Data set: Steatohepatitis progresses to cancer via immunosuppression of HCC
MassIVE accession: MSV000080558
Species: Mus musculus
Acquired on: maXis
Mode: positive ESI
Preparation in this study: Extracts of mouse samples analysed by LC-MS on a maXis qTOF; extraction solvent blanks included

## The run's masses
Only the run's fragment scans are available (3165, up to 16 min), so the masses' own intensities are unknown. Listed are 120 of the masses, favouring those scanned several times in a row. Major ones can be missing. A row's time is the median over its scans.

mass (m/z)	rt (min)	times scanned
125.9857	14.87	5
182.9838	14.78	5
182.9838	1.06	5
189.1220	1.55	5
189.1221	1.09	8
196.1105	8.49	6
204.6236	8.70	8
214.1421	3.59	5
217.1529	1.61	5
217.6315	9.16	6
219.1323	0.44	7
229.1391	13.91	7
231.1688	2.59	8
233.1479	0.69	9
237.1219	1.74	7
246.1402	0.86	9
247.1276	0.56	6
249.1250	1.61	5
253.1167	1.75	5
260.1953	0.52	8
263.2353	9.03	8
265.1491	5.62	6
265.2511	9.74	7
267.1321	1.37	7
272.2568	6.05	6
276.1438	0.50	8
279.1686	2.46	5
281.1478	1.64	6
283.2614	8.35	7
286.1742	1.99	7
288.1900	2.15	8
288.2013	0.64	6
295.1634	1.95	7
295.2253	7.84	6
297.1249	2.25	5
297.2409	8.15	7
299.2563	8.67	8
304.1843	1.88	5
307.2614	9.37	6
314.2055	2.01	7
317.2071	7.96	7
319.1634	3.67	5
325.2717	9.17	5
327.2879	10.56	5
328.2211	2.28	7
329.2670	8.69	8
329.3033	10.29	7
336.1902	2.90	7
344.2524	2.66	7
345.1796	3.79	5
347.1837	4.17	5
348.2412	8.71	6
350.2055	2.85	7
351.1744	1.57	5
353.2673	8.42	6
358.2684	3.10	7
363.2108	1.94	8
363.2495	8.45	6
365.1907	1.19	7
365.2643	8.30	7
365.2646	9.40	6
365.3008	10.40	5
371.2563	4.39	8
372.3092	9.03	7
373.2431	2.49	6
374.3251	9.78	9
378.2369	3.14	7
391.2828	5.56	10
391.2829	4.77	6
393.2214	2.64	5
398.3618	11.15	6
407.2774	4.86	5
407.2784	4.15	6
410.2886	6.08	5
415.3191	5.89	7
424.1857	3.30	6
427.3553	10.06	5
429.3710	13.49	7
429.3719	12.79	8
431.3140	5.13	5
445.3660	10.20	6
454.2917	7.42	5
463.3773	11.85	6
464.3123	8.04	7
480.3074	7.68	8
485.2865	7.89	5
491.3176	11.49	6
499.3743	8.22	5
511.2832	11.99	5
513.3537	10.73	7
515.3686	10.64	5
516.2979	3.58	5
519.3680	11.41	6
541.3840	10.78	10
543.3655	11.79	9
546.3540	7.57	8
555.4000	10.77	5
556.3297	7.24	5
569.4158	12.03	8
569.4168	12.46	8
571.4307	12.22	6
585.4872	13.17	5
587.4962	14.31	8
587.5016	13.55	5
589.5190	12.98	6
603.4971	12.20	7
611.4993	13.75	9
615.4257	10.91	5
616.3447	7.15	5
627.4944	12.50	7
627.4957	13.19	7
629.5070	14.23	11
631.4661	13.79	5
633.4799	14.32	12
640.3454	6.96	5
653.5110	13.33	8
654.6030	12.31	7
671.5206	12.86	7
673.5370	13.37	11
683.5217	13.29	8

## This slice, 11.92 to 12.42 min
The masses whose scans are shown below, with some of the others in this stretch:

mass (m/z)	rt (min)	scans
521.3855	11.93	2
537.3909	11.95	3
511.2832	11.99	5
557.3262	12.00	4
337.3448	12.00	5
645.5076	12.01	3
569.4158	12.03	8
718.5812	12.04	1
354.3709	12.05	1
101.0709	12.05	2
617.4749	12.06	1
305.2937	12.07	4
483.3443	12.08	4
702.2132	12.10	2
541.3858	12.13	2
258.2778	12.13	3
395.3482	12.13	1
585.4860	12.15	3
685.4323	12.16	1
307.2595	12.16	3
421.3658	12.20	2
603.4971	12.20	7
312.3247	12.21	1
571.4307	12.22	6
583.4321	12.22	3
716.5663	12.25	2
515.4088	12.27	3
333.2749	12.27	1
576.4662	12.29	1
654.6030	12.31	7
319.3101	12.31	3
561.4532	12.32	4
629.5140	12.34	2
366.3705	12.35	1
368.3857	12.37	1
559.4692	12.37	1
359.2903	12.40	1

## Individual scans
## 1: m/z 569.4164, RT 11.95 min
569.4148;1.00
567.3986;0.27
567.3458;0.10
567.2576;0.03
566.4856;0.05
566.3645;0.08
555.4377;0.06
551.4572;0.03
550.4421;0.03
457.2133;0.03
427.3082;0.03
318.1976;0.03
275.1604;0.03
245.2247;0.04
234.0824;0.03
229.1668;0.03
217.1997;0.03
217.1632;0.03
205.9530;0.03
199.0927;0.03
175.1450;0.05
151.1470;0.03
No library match. No formula scored well. By mass alone: 151.1470 C11H19+.

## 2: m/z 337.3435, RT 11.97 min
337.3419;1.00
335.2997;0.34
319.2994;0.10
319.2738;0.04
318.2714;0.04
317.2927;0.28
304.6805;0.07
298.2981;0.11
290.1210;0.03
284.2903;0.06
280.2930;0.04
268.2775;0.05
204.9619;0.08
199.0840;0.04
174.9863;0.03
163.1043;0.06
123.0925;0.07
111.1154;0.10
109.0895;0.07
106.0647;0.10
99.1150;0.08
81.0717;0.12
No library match. No formula scored well. By mass alone: 111.1154 C8H15+, 106.0647 C7H8N+.

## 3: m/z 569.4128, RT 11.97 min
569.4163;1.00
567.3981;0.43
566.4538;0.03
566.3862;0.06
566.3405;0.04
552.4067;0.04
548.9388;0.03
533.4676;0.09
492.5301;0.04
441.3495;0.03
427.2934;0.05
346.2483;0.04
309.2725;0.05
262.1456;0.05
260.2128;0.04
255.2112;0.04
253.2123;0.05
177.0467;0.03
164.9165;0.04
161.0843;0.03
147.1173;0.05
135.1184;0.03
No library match. No formula scored well. By mass alone: 147.1173 C11H15+.

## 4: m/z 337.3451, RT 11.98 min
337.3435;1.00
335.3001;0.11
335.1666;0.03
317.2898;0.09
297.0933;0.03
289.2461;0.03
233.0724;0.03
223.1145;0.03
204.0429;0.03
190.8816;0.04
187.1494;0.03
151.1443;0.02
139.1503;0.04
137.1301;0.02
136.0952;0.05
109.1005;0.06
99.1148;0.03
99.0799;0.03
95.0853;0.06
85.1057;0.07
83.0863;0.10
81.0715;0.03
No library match. No formula scored well. By mass alone: 136.0952 C5H14NO3+, 109.1005 C8H13+, 95.0853 C7H11+, 83.0863 C6H11+.

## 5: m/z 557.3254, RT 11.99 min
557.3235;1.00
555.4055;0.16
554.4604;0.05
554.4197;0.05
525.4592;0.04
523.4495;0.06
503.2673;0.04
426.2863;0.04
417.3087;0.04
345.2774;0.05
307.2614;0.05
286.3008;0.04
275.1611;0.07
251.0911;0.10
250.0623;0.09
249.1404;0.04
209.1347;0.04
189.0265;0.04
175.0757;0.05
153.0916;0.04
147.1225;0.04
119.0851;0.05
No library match. No formula scored well. By mass alone: 147.1225 C5H15N4O+, 119.0851 C9H11+.

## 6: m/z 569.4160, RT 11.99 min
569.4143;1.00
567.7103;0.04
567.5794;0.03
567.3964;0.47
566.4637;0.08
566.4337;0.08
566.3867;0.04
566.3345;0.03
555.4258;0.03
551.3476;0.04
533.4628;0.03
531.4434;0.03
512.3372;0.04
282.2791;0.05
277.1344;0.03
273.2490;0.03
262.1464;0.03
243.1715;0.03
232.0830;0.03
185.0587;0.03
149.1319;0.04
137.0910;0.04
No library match. No formula scored well. By mass alone: 149.1319 C11H17+.

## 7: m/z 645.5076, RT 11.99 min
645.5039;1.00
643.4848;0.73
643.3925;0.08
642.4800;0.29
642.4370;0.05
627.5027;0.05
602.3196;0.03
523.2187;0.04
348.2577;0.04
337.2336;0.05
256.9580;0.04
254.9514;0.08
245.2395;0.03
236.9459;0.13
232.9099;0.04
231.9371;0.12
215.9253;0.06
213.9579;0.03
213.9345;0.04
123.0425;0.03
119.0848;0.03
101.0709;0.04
Best ion formula, uncertain: C38H70NaO6+. A better scan would help confirm this.

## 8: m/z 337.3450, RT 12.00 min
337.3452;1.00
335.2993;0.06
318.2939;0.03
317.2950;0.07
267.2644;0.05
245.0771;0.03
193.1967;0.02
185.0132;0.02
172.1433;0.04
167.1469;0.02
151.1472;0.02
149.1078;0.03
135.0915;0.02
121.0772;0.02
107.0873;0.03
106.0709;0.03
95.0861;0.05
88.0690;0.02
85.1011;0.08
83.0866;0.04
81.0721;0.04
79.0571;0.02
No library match. No formula scored well. By mass alone: 151.1472 C11H19+, 95.0861 C7H11+, 85.1011 C6H13+.

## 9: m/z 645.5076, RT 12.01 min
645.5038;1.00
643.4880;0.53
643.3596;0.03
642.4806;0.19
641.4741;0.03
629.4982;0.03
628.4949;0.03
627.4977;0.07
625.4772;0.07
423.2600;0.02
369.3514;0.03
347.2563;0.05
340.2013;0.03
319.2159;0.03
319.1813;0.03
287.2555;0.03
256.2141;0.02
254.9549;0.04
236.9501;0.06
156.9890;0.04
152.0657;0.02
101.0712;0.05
Best ion formula, uncertain: C40H69O6+. A better scan would help confirm this.

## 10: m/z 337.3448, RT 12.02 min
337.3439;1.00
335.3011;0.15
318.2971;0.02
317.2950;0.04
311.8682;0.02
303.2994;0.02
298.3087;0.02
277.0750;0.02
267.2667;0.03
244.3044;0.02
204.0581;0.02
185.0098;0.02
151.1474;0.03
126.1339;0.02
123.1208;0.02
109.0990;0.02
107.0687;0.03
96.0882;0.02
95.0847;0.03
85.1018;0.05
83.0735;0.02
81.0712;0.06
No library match. No formula scored well. By mass alone: 151.1474 C11H19+, 107.0687 C4H11O3+, 95.0847 C7H11+, 85.1018 C6H13+.

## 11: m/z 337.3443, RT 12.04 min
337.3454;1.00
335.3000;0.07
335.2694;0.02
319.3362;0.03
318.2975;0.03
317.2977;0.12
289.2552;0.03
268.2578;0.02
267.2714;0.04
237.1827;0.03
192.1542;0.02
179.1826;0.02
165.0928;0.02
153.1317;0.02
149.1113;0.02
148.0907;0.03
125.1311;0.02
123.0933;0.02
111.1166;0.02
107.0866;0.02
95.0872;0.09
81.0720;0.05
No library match. No formula scored well. By mass alone: 125.1311 C9H17+, 111.1166 C8H15+.

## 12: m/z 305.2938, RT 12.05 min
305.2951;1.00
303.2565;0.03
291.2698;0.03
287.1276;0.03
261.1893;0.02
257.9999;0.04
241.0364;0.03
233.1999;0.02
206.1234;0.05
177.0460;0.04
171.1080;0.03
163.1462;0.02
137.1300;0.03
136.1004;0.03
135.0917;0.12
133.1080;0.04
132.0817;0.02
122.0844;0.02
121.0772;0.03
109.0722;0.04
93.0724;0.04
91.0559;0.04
Best ion formula, uncertain: C20H37N2+.

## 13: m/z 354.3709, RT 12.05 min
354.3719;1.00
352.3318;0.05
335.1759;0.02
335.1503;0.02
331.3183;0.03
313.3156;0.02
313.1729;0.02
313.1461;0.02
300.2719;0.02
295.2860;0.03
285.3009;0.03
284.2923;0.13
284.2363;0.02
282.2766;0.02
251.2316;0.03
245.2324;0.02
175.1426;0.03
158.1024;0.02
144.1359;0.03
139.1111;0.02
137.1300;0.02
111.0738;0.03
Best ion formula, uncertain: C23H48NO+.

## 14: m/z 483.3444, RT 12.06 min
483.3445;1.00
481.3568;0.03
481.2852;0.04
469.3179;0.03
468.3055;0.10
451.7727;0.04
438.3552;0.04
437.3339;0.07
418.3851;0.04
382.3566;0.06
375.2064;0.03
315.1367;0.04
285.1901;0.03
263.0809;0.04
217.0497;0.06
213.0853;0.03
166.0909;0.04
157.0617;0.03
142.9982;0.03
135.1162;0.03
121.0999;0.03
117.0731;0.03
Best ion formula, uncertain: C31H47O4+. A better scan would help confirm this.

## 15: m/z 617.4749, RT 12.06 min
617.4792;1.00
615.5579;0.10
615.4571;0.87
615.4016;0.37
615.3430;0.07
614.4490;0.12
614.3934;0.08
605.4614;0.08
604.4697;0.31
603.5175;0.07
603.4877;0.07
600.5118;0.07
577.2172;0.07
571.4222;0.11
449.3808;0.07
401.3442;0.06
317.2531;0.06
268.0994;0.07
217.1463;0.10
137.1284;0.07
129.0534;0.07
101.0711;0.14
Best ion formula, uncertain: C38H65O6+. A better scan would help confirm this.

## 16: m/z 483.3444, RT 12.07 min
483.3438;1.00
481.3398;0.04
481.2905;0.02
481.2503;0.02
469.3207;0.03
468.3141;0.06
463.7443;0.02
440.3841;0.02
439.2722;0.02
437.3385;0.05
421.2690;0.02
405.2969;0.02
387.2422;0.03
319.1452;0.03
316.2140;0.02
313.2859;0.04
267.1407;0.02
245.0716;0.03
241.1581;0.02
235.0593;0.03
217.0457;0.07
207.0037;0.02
Best ion formula, uncertain: C31H47O4+. A better scan would help confirm this.

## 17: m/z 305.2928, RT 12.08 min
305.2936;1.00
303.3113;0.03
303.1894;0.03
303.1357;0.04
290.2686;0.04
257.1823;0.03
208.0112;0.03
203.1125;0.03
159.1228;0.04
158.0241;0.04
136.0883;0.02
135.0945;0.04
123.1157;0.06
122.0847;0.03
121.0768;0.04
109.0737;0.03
Best ion formula, uncertain: C20H37N2+. A better scan would help confirm this.

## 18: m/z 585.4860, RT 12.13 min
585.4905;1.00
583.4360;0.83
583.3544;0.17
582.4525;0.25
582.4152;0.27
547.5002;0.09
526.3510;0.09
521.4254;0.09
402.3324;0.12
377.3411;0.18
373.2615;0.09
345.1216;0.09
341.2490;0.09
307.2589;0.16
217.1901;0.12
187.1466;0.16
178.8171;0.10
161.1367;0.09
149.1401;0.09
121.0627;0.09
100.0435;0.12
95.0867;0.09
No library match. No formula scored well. By mass alone: 149.1401 C5H17N4O+.

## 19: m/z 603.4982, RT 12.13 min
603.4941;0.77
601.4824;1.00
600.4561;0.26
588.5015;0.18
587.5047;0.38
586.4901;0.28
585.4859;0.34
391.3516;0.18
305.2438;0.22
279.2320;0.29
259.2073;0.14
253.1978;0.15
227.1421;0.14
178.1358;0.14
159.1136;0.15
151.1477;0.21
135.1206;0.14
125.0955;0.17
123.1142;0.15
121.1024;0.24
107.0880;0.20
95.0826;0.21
Best ion formula, uncertain: C38H67O5+.

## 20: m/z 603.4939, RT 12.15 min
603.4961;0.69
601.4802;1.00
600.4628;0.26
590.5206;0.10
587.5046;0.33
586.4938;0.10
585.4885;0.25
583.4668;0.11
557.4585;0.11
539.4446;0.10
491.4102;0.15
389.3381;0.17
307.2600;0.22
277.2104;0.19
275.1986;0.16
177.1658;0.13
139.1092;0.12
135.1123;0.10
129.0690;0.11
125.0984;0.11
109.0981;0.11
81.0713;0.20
The ion is C38H67O5+.

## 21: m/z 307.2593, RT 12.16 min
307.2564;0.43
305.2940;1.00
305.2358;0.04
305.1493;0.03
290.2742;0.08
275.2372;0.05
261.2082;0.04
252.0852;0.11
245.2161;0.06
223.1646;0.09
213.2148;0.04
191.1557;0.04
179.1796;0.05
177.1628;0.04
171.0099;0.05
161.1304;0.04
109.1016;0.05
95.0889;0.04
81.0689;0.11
Best ion formula, uncertain: C20H35O2+. Possibly formed in the source. Much of the strong signal is not assigned to this ion.

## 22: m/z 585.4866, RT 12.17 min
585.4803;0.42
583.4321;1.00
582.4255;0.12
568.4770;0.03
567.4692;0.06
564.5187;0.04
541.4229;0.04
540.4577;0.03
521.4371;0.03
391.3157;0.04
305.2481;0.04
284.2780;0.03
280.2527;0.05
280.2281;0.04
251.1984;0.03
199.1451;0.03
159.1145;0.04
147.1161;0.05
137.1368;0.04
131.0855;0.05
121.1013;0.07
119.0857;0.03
Best ion formula, uncertain: C38H65O4+. A better scan would help confirm this. Much of the strong signal is not assigned to this ion.

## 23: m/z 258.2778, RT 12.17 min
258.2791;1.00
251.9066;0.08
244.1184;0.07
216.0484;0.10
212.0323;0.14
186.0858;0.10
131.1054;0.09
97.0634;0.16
Best ion formula, uncertain: C16H36NO+.

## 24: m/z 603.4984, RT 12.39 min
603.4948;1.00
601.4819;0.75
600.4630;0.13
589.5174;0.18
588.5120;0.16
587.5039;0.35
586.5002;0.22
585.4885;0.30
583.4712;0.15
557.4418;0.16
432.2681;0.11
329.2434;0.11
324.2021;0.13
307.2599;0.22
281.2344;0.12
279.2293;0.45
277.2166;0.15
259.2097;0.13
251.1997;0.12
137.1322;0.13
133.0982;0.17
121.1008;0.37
Best ion formula, uncertain: C38H67O5+. A better scan would help confirm this.

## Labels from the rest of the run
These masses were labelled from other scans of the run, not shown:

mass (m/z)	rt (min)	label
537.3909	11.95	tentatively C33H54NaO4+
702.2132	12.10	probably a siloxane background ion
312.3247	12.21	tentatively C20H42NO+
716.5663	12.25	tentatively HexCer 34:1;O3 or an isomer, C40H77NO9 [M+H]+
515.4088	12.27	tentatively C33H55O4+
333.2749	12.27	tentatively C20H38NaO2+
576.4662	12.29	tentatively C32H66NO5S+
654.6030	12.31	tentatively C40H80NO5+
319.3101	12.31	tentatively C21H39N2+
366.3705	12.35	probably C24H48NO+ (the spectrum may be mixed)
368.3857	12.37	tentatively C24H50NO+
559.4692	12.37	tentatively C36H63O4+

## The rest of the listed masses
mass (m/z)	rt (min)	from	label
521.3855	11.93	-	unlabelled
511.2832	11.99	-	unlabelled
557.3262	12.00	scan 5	unlabelled
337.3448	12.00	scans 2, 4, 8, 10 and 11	unlabelled
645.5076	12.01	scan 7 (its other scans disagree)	tentatively C38H70NaO6+
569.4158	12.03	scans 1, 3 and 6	unlabelled
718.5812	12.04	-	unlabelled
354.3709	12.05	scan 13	tentatively C23H48NO+
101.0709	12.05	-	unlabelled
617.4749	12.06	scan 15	tentatively C38H65O6+
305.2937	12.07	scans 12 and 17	tentatively C20H37N2+
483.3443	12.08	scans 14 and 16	tentatively C31H47O4+
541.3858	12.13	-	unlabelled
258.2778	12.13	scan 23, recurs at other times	tentatively C16H36NO+ (perhaps background, or a peak's tail)
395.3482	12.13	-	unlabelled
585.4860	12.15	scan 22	tentatively C38H65O4+ (the spectrum may be mixed)
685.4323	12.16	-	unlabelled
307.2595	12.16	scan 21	tentatively C20H35O2+ (the spectrum may be mixed)
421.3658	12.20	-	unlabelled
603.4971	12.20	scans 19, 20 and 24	tentatively C38H67O5+
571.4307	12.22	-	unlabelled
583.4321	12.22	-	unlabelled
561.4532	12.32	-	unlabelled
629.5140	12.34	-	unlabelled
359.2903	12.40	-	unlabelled